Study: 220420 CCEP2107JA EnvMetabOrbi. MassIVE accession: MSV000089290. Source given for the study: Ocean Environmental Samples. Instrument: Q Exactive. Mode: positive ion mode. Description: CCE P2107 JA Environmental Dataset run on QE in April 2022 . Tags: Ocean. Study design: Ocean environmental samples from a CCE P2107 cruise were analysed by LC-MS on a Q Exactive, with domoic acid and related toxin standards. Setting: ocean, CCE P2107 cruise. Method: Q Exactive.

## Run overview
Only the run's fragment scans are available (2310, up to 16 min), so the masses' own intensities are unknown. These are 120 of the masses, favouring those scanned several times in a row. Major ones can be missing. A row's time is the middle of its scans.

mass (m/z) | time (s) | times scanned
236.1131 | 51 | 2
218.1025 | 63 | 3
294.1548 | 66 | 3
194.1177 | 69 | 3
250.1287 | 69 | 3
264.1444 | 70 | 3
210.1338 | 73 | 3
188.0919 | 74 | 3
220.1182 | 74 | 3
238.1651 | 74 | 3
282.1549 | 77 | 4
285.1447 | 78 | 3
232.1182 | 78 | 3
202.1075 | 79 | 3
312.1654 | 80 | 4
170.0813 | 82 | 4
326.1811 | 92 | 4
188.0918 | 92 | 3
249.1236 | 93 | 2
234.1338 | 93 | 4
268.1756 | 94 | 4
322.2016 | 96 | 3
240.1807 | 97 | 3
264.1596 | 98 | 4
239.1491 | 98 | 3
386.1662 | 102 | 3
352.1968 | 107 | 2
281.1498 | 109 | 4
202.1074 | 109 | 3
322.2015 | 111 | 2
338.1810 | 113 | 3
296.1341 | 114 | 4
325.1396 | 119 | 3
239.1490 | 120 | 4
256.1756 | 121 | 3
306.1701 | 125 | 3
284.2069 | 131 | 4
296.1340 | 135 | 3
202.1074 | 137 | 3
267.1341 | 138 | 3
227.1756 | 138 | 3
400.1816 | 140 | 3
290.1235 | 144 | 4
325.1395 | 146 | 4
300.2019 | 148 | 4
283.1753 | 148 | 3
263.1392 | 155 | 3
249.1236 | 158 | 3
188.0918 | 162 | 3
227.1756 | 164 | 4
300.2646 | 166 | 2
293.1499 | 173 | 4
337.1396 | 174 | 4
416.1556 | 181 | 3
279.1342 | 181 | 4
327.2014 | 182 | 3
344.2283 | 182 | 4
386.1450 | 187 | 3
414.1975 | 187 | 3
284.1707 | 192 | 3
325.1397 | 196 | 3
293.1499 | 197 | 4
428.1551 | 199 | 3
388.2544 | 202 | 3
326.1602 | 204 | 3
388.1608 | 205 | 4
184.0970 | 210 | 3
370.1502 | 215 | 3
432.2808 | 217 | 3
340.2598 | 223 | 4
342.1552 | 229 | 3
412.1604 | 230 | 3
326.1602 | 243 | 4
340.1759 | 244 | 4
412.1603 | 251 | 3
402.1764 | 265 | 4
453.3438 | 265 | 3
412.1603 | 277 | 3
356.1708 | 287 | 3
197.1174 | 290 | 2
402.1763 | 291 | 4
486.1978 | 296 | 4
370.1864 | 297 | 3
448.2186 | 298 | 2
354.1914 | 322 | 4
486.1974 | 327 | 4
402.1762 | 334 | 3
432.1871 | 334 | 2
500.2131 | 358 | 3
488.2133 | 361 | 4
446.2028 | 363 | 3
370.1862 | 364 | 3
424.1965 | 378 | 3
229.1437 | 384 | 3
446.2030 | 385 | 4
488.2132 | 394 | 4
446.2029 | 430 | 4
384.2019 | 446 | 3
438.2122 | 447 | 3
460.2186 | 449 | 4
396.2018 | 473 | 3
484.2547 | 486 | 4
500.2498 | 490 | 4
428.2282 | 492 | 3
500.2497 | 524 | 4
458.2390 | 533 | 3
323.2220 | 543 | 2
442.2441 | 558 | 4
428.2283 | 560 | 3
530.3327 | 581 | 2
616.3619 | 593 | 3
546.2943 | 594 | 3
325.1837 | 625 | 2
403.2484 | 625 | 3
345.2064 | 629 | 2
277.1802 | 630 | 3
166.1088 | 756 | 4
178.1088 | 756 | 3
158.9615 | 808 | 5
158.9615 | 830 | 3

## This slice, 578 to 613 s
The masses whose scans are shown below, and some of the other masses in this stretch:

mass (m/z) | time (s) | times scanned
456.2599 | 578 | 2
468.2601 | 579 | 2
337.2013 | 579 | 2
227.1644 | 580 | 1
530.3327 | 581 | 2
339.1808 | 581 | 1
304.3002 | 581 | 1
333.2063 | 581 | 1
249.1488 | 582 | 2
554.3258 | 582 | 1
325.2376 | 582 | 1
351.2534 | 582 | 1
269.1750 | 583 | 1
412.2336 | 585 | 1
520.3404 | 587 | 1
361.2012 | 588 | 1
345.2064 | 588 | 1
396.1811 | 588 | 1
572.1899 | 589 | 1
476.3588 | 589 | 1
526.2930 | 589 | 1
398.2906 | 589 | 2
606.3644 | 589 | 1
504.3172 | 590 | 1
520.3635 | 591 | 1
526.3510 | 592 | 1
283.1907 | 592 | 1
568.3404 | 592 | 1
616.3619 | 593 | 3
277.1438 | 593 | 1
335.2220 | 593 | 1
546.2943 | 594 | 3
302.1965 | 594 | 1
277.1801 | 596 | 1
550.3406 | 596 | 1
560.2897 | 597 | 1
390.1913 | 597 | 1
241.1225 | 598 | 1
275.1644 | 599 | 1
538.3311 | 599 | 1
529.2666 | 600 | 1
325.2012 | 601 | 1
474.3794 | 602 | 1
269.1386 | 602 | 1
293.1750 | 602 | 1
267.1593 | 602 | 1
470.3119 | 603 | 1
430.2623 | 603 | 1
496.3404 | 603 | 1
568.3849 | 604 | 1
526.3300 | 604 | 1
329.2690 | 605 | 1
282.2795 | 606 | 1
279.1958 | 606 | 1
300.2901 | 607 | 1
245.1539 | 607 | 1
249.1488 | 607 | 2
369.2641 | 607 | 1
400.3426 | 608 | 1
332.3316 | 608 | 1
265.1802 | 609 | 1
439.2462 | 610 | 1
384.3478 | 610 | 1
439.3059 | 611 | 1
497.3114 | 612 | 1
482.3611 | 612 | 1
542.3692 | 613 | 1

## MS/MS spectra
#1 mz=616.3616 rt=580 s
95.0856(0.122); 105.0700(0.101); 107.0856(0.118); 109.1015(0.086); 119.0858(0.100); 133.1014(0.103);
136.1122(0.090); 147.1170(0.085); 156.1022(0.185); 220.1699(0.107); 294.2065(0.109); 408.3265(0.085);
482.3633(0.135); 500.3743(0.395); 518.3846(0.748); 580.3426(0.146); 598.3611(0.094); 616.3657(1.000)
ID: Neutral losses: H3PO4 to 518.3846. Small ions: 156.1022 C8H14NO2+, 147.1170 C11H15+, 136.1122 C9H14N+, 133.1014 C10H13+, 119.0858 C9H11+, 109.1015 C8H13+, 107.0856 C8H11+, 105.0700 C8H9+, 95.0856 C7H11+.

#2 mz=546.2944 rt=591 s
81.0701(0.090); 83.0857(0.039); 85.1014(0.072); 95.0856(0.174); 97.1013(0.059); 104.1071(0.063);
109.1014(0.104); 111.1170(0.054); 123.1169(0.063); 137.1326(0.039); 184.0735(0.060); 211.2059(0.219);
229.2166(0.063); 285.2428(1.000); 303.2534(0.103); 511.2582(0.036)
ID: A weak lead: SQMG 14:0, C23H44O11S, [M+NH4]+. Confidence 0.67.
Assigned peaks:
303.2534 = C17H35O4+
285.2428 = C17H33O3+
229.2166 = C14H29O2+
211.2059 = C14H27O+
123.1169 = C9H15+
111.1170 = C8H15+
109.1014 = C8H13+
97.1013 = C7H13+
95.0856 = C7H11+
85.1014 = C6H13+
81.0701 = C6H9+

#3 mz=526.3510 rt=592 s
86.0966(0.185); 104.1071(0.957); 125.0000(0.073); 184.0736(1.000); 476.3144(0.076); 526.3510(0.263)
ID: A weak lead: LPC 17:0;O, C25H52NO8P, [M+H]+. Confidence 0.86.
Assigned peaks:
526.3510 = C25H53NO8P+ precursor
476.3144 = C24H47NO6P+
184.0736 = C5H15NO4P+
125.0000 = C2H6O4P+
104.1071 = C5H14NO+
86.0966 = C5H12N+

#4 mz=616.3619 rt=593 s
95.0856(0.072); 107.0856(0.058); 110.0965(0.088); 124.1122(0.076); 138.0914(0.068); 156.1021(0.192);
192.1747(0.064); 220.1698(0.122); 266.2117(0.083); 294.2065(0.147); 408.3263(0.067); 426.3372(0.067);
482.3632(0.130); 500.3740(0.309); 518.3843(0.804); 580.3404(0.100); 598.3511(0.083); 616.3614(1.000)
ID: Neutral losses: H2O to 598.3511, 2 H2O to 580.3404, H3PO4 to 518.3843. Small ions: 156.1021 C8H14NO2+, 138.0914 C8H12NO+, 124.1122 C8H14N+, 110.0965 C7H12N+, 107.0856 C8H11+, 95.0856 C7H11+. Ranked ion formulas (unconfirmed): C33H55KNO7+ 0.24.

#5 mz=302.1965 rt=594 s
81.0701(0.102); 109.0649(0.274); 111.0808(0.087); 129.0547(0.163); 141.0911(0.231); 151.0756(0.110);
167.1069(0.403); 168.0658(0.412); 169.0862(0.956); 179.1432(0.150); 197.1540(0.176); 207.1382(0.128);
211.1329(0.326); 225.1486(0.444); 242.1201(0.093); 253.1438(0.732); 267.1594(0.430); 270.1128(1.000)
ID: Ion C15H28NO5+, likely [M+NH4]+ of C15H24O5; structure open. Confidence 0.95.
Assigned peaks:
267.1594 = C15H23O4+ (H2O + NH3 lost)
253.1438 = C14H21O4+
225.1486 = C13H21O3+ (C2H7NO2 lost)
211.1329 = C12H19O3+ (C3H9NO2 lost)
207.1382 = C13H19O2+
197.1540 = C12H21O2+
179.1432 = C12H19O+
169.0862 = C9H13O3+
167.1069 = C10H15O2+
151.0756 = C9H11O2+
141.0911 = C8H13O2+
129.0547 = C6H9O3+
111.0808 = C7H11O+
109.0649 = C7H9O+
81.0701 = C6H9+

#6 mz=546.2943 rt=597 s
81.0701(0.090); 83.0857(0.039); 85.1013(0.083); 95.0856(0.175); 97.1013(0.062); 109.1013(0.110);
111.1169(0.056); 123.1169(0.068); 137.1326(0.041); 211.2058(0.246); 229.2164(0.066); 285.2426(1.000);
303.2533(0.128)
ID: A weak lead: SQMG 14:0, C23H44O11S, [M+NH4]+. Confidence 0.67.
Assigned peaks:
303.2533 = C17H35O4+
285.2426 = C17H33O3+
229.2164 = C14H29O2+
211.2058 = C14H27O+
137.1326 = C10H17+
123.1169 = C9H15+
111.1169 = C8H15+
109.1013 = C8H13+
97.1013 = C7H13+
95.0856 = C7H11+
85.1013 = C6H13+
81.0701 = C6H9+

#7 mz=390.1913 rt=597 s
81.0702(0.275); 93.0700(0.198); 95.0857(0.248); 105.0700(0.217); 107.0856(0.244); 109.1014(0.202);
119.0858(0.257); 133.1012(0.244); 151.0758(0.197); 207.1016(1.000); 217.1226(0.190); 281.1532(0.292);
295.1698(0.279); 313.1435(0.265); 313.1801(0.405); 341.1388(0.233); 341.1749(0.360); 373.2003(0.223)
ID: Ion formula probably C21H28NO6+. Confidence 0.78.
Assigned peaks:
341.1388 = C20H21O5+
313.1801 = C20H25O3+ (CH3NO3 lost)
313.1435 = C19H21O4+ (C2H7NO2 lost)
295.1698 = C20H23O2+ (CH5NO4 lost)
281.1532 = C19H21O2+
217.1226 = C14H17O2+
207.1016 = C12H15O3+
151.0758 = C9H11O2+
133.1012 = C10H13+
119.0858 = C9H11+
109.1014 = C8H13+
107.0856 = C8H11+
105.0700 = C8H9+
95.0857 = C7H11+
93.0700 = C7H9+
81.0702 = C6H9+

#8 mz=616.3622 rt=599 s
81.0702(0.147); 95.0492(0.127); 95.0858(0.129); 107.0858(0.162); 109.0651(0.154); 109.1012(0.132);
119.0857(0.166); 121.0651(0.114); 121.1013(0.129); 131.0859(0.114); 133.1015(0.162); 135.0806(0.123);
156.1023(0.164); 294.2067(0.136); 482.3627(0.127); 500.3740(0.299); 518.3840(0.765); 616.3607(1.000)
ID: Small ions: 156.1023 C8H14NO2+, 135.0806 C9H11O+, 133.1015 C10H13+, 131.0859 C10H11+, 121.1013 C9H13+, 121.0651 C8H9O+, 119.0857 C9H11+, 109.1012 C8H13+, 109.0651 C7H9O+, 107.0858 C8H11+, 95.0858 C7H11+, 95.0492 C6H7O+, 81.0702 C6H9+.

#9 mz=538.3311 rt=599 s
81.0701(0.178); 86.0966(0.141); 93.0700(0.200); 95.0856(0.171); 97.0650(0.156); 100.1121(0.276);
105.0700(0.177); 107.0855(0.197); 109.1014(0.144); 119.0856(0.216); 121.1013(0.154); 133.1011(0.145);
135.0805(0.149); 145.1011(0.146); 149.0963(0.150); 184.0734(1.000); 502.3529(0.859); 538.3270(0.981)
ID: Small ions: 149.0963 C10H13O+, 145.1011 C11H13+, 135.0805 C9H11O+, 133.1011 C10H13+, 121.1013 C9H13+, 119.0856 C9H11+, 109.1014 C8H13+, 107.0855 C8H11+, 105.0700 C8H9+, 100.1121 C6H14N+, 97.0650 C6H9O+, 95.0856 C7H11+, 93.0700 C7H9+, 86.0966 C5H12N+, 81.0701 C6H9+.

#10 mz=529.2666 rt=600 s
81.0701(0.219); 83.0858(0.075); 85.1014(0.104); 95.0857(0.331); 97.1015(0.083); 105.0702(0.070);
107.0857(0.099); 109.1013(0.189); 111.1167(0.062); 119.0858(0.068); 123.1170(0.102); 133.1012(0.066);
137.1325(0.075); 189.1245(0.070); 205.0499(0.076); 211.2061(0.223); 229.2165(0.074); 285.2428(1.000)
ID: Likely the lipid SQMG 14:0 (C23H44O11S, [M+H]+). Confidence 0.78.
Assigned peaks:
285.2428 = C17H33O3+
229.2165 = C14H29O2+
211.2061 = C14H27O+
205.0499 = C11H9O4+
137.1325 = C10H17+
133.1012 = C10H13+
123.1170 = C9H15+
119.0858 = C9H11+
111.1167 = C8H15+
109.1013 = C8H13+
107.0857 = C8H11+
105.0702 = C8H9+
97.1015 = C7H13+
95.0857 = C7H11+
85.1014 = C6H13+
83.0858 = C6H11+
81.0701 = C6H9+

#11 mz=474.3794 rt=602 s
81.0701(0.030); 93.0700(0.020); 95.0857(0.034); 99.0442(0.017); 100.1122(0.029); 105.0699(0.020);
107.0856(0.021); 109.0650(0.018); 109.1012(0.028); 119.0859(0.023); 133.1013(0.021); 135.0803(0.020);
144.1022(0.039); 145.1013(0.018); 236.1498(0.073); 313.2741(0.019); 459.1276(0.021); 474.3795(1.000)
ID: [M+H]+ of LDGTS 16:0, C26H51NO6 (rule-based lipid annotation).
Assigned peaks:
474.3795 = C26H52NO6+ precursor
313.2741 = C19H37O3+
236.1498 = C10H22NO5+
145.1013 = C11H13+
144.1022 = C7H14NO2+
135.0803 = C9H11O+
133.1013 = C10H13+
119.0859 = C9H11+
109.1012 = C8H13+
109.0650 = C7H9O+
107.0856 = C8H11+
105.0699 = C8H9+
100.1122 = C6H14N+
99.0442 = C5H7O2+
95.0857 = C7H11+
93.0700 = C7H9+
81.0701 = C6H9+

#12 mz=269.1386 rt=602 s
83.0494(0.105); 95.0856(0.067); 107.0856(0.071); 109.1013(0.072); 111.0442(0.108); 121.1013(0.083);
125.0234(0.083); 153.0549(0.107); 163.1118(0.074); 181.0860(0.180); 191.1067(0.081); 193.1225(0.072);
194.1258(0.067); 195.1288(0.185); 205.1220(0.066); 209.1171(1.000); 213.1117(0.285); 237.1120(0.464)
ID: Ion C14H21O5+, likely [M+H]+ of C14H20O5; structure open. Confidence 0.91.
Assigned peaks:
237.1120 = C13H17O4+ (CH4O lost)
213.1117 = C11H17O4+ (C3H4O lost)
209.1171 = C12H17O3+ (C2H4O2 lost)
205.1220 = C13H17O2+ (CH2O2 + H2O lost)
193.1225 = C12H17O2+ (C2H4O3 lost)
191.1067 = C12H15O2+ (C2H6O3 lost)
181.0860 = C10H13O3+ (C4H8O2 lost)
163.1118 = C11H15O+
153.0549 = C8H9O3+
125.0234 = C6H5O3+
121.1013 = C9H13+
111.0442 = C6H7O2+
109.1013 = C8H13+
107.0856 = C8H11+
95.0856 = C7H11+
83.0494 = C5H7O+

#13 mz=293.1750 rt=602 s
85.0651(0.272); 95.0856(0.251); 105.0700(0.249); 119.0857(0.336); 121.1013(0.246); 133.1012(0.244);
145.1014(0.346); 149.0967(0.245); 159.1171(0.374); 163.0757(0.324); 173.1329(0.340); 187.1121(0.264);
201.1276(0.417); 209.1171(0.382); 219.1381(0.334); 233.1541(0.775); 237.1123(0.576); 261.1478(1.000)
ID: The ion is C17H25O4+. Confidence 1.00.
Assigned peaks:
237.1123 = C13H17O4+ (C4H8 lost)
233.1541 = C15H21O2+ (C2H4O2 lost)
219.1381 = C14H19O2+ (C3H6O2 lost)
209.1171 = C12H17O3+ (C5H8O lost)
201.1276 = C14H17O+ (C3H8O3 lost)
187.1121 = C13H15O+
173.1329 = C13H17+
163.0757 = C10H11O2+
159.1171 = C12H15+
149.0967 = C10H13O+
145.1014 = C11H13+
133.1012 = C10H13+
121.1013 = C9H13+
119.0857 = C9H11+
105.0700 = C8H9+
95.0856 = C7H11+
85.0651 = C5H9O+

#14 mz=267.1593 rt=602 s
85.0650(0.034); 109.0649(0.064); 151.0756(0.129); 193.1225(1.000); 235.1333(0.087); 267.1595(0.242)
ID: The ion is C15H23O4+. Confidence 1.00.
Assigned peaks:
267.1595 = C15H23O4+ precursor
235.1333 = C14H19O3+ (CH4O lost)
193.1225 = C12H17O2+ (C3H6O2 lost)
151.0756 = C9H11O2+
109.0649 = C7H9O+

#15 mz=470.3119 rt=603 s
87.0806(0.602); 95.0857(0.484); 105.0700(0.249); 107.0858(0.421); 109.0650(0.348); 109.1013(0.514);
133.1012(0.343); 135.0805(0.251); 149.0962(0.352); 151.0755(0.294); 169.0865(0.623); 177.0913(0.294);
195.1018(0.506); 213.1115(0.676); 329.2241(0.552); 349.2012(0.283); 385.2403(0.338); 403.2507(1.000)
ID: Ion C25H44NO7+, likely [M+NH4]+ of C25H40O7; structure open. Confidence 0.89.
Assigned peaks:
213.1115 = C11H17O4+
195.1018 = C11H15O3+
177.0913 = C11H13O2+
169.0865 = C9H13O3+
151.0755 = C9H11O2+
149.0962 = C10H13O+
135.0805 = C9H11O+
133.1012 = C10H13+
109.1013 = C8H13+
109.0650 = C7H9O+
107.0858 = C8H11+
105.0700 = C8H9+
95.0857 = C7H11+
87.0806 = C5H11O+

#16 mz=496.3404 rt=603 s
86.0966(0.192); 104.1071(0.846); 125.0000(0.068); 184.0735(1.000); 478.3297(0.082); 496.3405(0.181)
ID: LPC 16:0, C24H50NO7P, [M+H]+; lysophosphatidylcholine by its class-specific fragments.
Assigned peaks:
496.3405 = C24H51NO7P+ precursor
478.3297 = C24H49NO6P+ (H2O lost)
184.0735 = C5H15NO4P+
125.0000 = C2H6O4P+
104.1071 = C5H14NO+
86.0966 = C5H12N+

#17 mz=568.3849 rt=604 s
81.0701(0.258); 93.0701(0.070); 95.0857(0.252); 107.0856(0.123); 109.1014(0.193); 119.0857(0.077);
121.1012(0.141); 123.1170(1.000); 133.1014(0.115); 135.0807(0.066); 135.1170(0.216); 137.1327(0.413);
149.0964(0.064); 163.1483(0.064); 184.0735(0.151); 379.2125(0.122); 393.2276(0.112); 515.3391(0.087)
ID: Ion C31H54NO8+, likely [M+NH4]+ of C31H50O8; structure open. Confidence 0.97.
Assigned peaks:
393.2276 = C22H33O6+
379.2125 = C21H31O6+
163.1483 = C12H19+
149.0964 = C10H13O+
137.1327 = C10H17+
135.1170 = C10H15+
135.0807 = C9H11O+
133.1014 = C10H13+
123.1170 = C9H15+
121.1012 = C9H13+
119.0857 = C9H11+
109.1014 = C8H13+
107.0856 = C8H11+
95.0857 = C7H11+
93.0701 = C7H9+
81.0701 = C6H9+

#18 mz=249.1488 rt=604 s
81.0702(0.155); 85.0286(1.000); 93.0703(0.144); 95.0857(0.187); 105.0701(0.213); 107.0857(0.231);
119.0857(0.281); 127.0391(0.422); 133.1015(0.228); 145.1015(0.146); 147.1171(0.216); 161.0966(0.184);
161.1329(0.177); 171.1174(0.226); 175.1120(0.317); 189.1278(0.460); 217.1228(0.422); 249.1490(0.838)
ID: The ion is C15H21O3+. Confidence 1.00.
Assigned peaks:
249.1490 = C15H21O3+ precursor
217.1228 = C14H17O2+ (CH4O lost)
189.1278 = C13H17O+ (C2H4O2 lost)
175.1120 = C12H15O+ (C3H6O2 lost)
171.1174 = C13H15+ (C2H6O3 lost)
161.1329 = C12H17+ (C3H4O3 lost)
161.0966 = C11H13O+ (C4H8O2 lost)
147.1171 = C11H15+
145.1015 = C11H13+
133.1015 = C10H13+
127.0391 = C6H7O3+
119.0857 = C9H11+
107.0857 = C8H11+
105.0701 = C8H9+
95.0857 = C7H11+
93.0703 = C7H9+
85.0286 = C4H5O2+
81.0702 = C6H9+

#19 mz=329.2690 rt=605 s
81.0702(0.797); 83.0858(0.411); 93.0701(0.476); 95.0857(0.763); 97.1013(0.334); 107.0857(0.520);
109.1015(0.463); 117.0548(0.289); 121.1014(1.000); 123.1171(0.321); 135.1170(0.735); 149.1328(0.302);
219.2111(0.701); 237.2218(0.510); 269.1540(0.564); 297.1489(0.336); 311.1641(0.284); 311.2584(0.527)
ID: The ion is C19H37O4+. Confidence 1.00. Likely class: Glycerolipids.
Assigned peaks:
311.2584 = C19H35O3+ (H2O lost)
237.2218 = C16H29O+ (C3H8O3 lost)
219.2111 = C16H27+
149.1328 = C11H17+
135.1170 = C10H15+
123.1171 = C9H15+
121.1014 = C9H13+
117.0548 = C5H9O3+
109.1015 = C8H13+
107.0857 = C8H11+
97.1013 = C7H13+
95.0857 = C7H11+
93.0701 = C7H9+
83.0858 = C6H11+
81.0702 = C6H9+

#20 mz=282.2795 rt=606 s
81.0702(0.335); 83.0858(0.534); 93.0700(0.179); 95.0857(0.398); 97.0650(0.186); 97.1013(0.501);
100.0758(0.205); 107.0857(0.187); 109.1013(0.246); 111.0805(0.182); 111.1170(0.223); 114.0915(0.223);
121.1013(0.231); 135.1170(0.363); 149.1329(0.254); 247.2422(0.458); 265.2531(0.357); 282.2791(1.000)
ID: The ion is C18H36NO+. Confidence 1.00. Likely class: Fatty Acyls.
Assigned peaks:
282.2791 = C18H36NO+ precursor
265.2531 = C18H33O+ (NH3 lost)
247.2422 = C18H31+ (H2O + NH3 lost)
149.1329 = C11H17+
135.1170 = C10H15+
121.1013 = C9H13+
114.0915 = C6H12NO+
111.1170 = C8H15+
111.0805 = C7H11O+
109.1013 = C8H13+
107.0857 = C8H11+
100.0758 = C5H10NO+
97.1013 = C7H13+
97.0650 = C6H9O+
95.0857 = C7H11+
93.0700 = C7H9+
83.0858 = C6H11+
81.0702 = C6H9+

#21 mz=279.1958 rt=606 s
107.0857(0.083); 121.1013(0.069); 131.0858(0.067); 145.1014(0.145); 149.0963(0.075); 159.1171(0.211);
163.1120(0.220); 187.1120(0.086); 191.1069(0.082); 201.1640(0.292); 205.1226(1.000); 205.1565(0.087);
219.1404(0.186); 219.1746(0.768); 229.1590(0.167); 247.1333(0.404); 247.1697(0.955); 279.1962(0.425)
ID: The ion is C17H27O3+. Confidence 1.00.
Assigned peaks:
279.1962 = C17H27O3+ precursor
247.1697 = C16H23O2+ (CH4O lost)
229.1590 = C16H21O+
219.1746 = C15H23O+ (C2H4O2 lost)
205.1226 = C13H17O2+ (C4H10O lost)
201.1640 = C15H21+ (C2H6O3 lost)
191.1069 = C12H15O2+ (C5H12O lost)
163.1120 = C11H15O+
159.1171 = C12H15+
149.0963 = C10H13O+
145.1014 = C11H13+
131.0858 = C10H11+
121.1013 = C9H13+
107.0857 = C8H11+

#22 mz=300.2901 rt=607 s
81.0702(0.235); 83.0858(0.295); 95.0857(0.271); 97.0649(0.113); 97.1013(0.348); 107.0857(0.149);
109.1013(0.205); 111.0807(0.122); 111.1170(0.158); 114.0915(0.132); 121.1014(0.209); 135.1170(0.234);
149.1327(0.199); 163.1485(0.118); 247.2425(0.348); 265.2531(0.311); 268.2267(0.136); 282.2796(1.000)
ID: The ion is C18H38NO2+. Confidence 1.00.
Assigned peaks:
282.2796 = C18H36NO+ (H2O lost)
265.2531 = C18H33O+ (H2O + NH3 lost)
247.2425 = C18H31+ (2 H2O + NH3 lost)
163.1485 = C12H19+
149.1327 = C11H17+
135.1170 = C10H15+
121.1014 = C9H13+
114.0915 = C6H12NO+
111.1170 = C8H15+
111.0807 = C7H11O+
109.1013 = C8H13+
107.0857 = C8H11+
97.1013 = C7H13+
97.0649 = C6H9O+
95.0857 = C7H11+
83.0858 = C6H11+
81.0702 = C6H9+

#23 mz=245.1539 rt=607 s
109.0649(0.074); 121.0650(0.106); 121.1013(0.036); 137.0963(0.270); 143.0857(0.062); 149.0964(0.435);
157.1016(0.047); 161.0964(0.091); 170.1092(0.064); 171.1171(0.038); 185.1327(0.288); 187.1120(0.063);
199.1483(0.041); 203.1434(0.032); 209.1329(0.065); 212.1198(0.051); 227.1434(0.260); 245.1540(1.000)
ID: The ion is C16H21O2+. Confidence 1.00.
Assigned peaks:
245.1540 = C16H21O2+ precursor
227.1434 = C16H19O+ (H2O lost)
212.1198 = C15H16O+•
209.1329 = C16H17+ (2 H2O lost)
203.1434 = C14H19O+ (C2H2O lost)
199.1483 = C15H19+ (CH2O2 lost)
187.1120 = C13H15O+ (C3H6O lost)
185.1327 = C14H17+ (C2H4O2 lost)
171.1171 = C13H15+ (C3H6O2 lost)
170.1092 = C13H14+•
161.0964 = C11H13O+ (C5H8O lost)
157.1016 = C12H13+ (C4H8O2 lost)
149.0964 = C10H13O+ (C6H8O lost)
143.0857 = C11H11+
137.0963 = C9H13O+
121.1013 = C9H13+
121.0650 = C8H9O+
109.0649 = C7H9O+

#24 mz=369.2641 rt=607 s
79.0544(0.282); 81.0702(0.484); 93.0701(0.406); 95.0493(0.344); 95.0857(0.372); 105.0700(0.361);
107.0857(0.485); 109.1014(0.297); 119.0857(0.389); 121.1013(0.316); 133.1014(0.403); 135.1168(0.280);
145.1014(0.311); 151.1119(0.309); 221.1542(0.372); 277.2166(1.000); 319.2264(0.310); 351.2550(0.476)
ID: Ion C21H37O5+, likely [M+H]+ of C21H36O5; structure open. Confidence 0.83.
Assigned peaks:
319.2264 = C20H31O3+
277.2166 = C18H29O2+ (C3H8O3 lost)
221.1542 = C14H21O2+
151.1119 = C10H15O+
145.1014 = C11H13+
135.1168 = C10H15+
133.1014 = C10H13+
121.1013 = C9H13+
119.0857 = C9H11+
109.1014 = C8H13+
107.0857 = C8H11+
105.0700 = C8H9+
95.0857 = C7H11+
95.0493 = C6H7O+
93.0701 = C7H9+
81.0702 = C6H9+
79.0544 = C6H7+

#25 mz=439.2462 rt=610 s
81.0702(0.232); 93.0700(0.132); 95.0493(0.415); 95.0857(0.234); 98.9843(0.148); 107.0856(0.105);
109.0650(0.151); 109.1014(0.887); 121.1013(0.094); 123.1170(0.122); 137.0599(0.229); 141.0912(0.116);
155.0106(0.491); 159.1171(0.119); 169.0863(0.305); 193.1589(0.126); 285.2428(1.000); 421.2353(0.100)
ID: A weak lead: LPG 14:0, C20H41O9P, [M+H-H2O]+. Confidence 0.67.
Assigned peaks:
421.2353 = C20H38O7P+ (H2O lost)
285.2428 = C17H33O3+
193.1589 = C13H21O+
169.0863 = C9H13O3+
159.1171 = C12H15+
155.0106 = C3H8O5P+
141.0912 = C8H13O2+
137.0599 = C8H9O2+
123.1170 = C9H15+
121.1013 = C9H13+
109.1014 = C8H13+
109.0650 = C7H9O+
107.0856 = C8H11+
98.9843 = H4O4P+
95.0857 = C7H11+
95.0493 = C6H7O+
93.0700 = C7H9+
81.0702 = C6H9+

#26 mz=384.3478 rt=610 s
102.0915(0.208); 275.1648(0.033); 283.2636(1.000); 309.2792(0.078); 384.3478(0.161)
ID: Ion formula probably C23H46NO3+. Confidence 0.85.
Assigned peaks:
384.3478 = C23H46NO3+ precursor
309.2792 = C20H37O2+ (C3H9NO lost)
283.2636 = C18H35O2+
102.0915 = C5H12NO+
Ranked candidates for C23H45NO3 [M+H]+:
2-[2-hydroxyethyl(methyl)amino]ethyl (Z)-octadec-9-enoate, CCCCCCCCC=CCCCCCCCC(=O)OCCN(C)CCO 10%
Serinolamide A, CCCCCCCCCCCCCC=CCCC(=O)N(C)C(CO)COC 3%
not listed 87%

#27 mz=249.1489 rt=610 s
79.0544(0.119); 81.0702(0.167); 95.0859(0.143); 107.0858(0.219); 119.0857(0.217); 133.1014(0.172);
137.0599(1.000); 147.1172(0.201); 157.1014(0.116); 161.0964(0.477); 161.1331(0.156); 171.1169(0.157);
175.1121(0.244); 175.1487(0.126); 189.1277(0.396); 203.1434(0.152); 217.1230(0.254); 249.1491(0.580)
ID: The ion is C15H21O3+. Confidence 1.00.
Assigned peaks:
249.1491 = C15H21O3+ precursor
217.1230 = C14H17O2+ (CH4O lost)
203.1434 = C14H19O+ (CH2O2 lost)
189.1277 = C13H17O+ (C2H4O2 lost)
175.1487 = C13H19+ (C2H2O3 lost)
175.1121 = C12H15O+ (C3H6O2 lost)
171.1169 = C13H15+ (C2H6O3 lost)
161.1331 = C12H17+ (C3H4O3 lost)
161.0964 = C11H13O+ (C4H8O2 lost)
157.1014 = C12H13+ (C3H8O3 lost)
147.1172 = C11H15+
137.0599 = C8H9O2+
133.1014 = C10H13+
119.0857 = C9H11+
107.0858 = C8H11+
95.0859 = C7H11+
81.0702 = C6H9+
79.0544 = C6H7+

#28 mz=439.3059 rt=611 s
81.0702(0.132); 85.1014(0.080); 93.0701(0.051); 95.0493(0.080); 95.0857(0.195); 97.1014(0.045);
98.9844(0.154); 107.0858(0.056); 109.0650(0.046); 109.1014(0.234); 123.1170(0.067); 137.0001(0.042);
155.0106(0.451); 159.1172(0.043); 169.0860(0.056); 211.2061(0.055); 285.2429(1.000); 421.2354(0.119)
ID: Ion C25H43O6+, likely [M+H]+ of C25H42O6; structure open. A better scan would help confirm this. Confidence 0.87.
Assigned peaks:
285.2429 = C17H33O3+
211.2061 = C14H27O+
169.0860 = C9H13O3+
159.1172 = C12H15+
123.1170 = C9H15+
109.1014 = C8H13+
109.0650 = C7H9O+
107.0858 = C8H11+
97.1014 = C7H13+
95.0857 = C7H11+
95.0493 = C6H7O+
93.0701 = C7H9+
85.1014 = C6H13+
81.0702 = C6H9+

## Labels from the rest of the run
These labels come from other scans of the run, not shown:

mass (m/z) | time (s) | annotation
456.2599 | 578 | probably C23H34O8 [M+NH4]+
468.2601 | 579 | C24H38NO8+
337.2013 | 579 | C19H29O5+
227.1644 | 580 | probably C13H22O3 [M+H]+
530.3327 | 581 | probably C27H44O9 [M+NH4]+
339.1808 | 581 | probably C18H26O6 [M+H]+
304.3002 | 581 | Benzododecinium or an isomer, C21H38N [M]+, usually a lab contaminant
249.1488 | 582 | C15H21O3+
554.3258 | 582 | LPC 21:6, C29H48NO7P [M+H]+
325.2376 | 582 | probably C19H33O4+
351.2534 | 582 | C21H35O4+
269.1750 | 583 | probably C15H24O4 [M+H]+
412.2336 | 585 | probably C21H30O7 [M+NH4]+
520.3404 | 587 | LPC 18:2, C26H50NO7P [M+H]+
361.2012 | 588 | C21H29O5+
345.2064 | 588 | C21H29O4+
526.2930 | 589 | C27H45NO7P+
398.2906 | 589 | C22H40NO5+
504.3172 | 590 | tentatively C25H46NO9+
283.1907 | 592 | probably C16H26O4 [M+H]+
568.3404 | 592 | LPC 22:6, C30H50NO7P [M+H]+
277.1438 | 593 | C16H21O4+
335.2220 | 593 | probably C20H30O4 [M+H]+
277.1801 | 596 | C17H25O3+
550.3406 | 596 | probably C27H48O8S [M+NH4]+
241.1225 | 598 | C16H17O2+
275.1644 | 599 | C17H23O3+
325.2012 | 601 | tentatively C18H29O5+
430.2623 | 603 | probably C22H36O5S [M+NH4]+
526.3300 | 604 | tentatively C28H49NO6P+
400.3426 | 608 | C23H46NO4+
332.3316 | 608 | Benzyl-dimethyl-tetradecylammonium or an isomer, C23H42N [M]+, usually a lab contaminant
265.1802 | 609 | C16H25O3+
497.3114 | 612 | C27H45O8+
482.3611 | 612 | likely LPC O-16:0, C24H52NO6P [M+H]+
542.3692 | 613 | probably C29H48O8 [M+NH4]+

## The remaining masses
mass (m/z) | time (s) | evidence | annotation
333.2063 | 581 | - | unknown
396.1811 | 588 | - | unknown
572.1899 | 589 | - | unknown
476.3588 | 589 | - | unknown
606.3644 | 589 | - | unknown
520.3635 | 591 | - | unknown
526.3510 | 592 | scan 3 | tentatively LPC 17:0;O, C25H52NO8P [M+H]+
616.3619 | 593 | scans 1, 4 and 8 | unknown
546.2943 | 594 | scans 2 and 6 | tentatively SQMG 14:0, C23H44O11S [M+NH4]+
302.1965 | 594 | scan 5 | probably C15H24O5 [M+NH4]+
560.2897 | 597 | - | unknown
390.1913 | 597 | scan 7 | tentatively C21H28NO6+
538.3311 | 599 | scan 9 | unknown
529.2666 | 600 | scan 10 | likely SQMG 14:0, C23H44O11S [M+H]+
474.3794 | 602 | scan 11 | LDGTS 16:0, C26H51NO6 [M+H]+
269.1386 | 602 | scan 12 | probably C14H20O5 [M+H]+
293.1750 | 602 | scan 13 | C17H25O4+
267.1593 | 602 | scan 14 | C15H23O4+
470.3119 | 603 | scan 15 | probably C25H40O7 [M+NH4]+
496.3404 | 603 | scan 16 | LPC 16:0, C24H50NO7P [M+H]+
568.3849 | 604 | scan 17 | probably C31H50O8 [M+NH4]+
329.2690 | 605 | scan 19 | C19H37O4+
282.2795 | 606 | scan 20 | C18H36NO+
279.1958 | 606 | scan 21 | C17H27O3+
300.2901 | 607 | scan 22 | C18H38NO2+
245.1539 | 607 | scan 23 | C16H21O2+
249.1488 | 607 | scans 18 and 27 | C15H21O3+
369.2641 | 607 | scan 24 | probably C21H36O5 [M+H]+
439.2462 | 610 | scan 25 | tentatively LPG 14:0, C20H41O9P [M+H-H2O]+
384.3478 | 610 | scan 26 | tentatively C23H46NO3+
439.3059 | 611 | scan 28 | probably C25H42O6 [M+H]+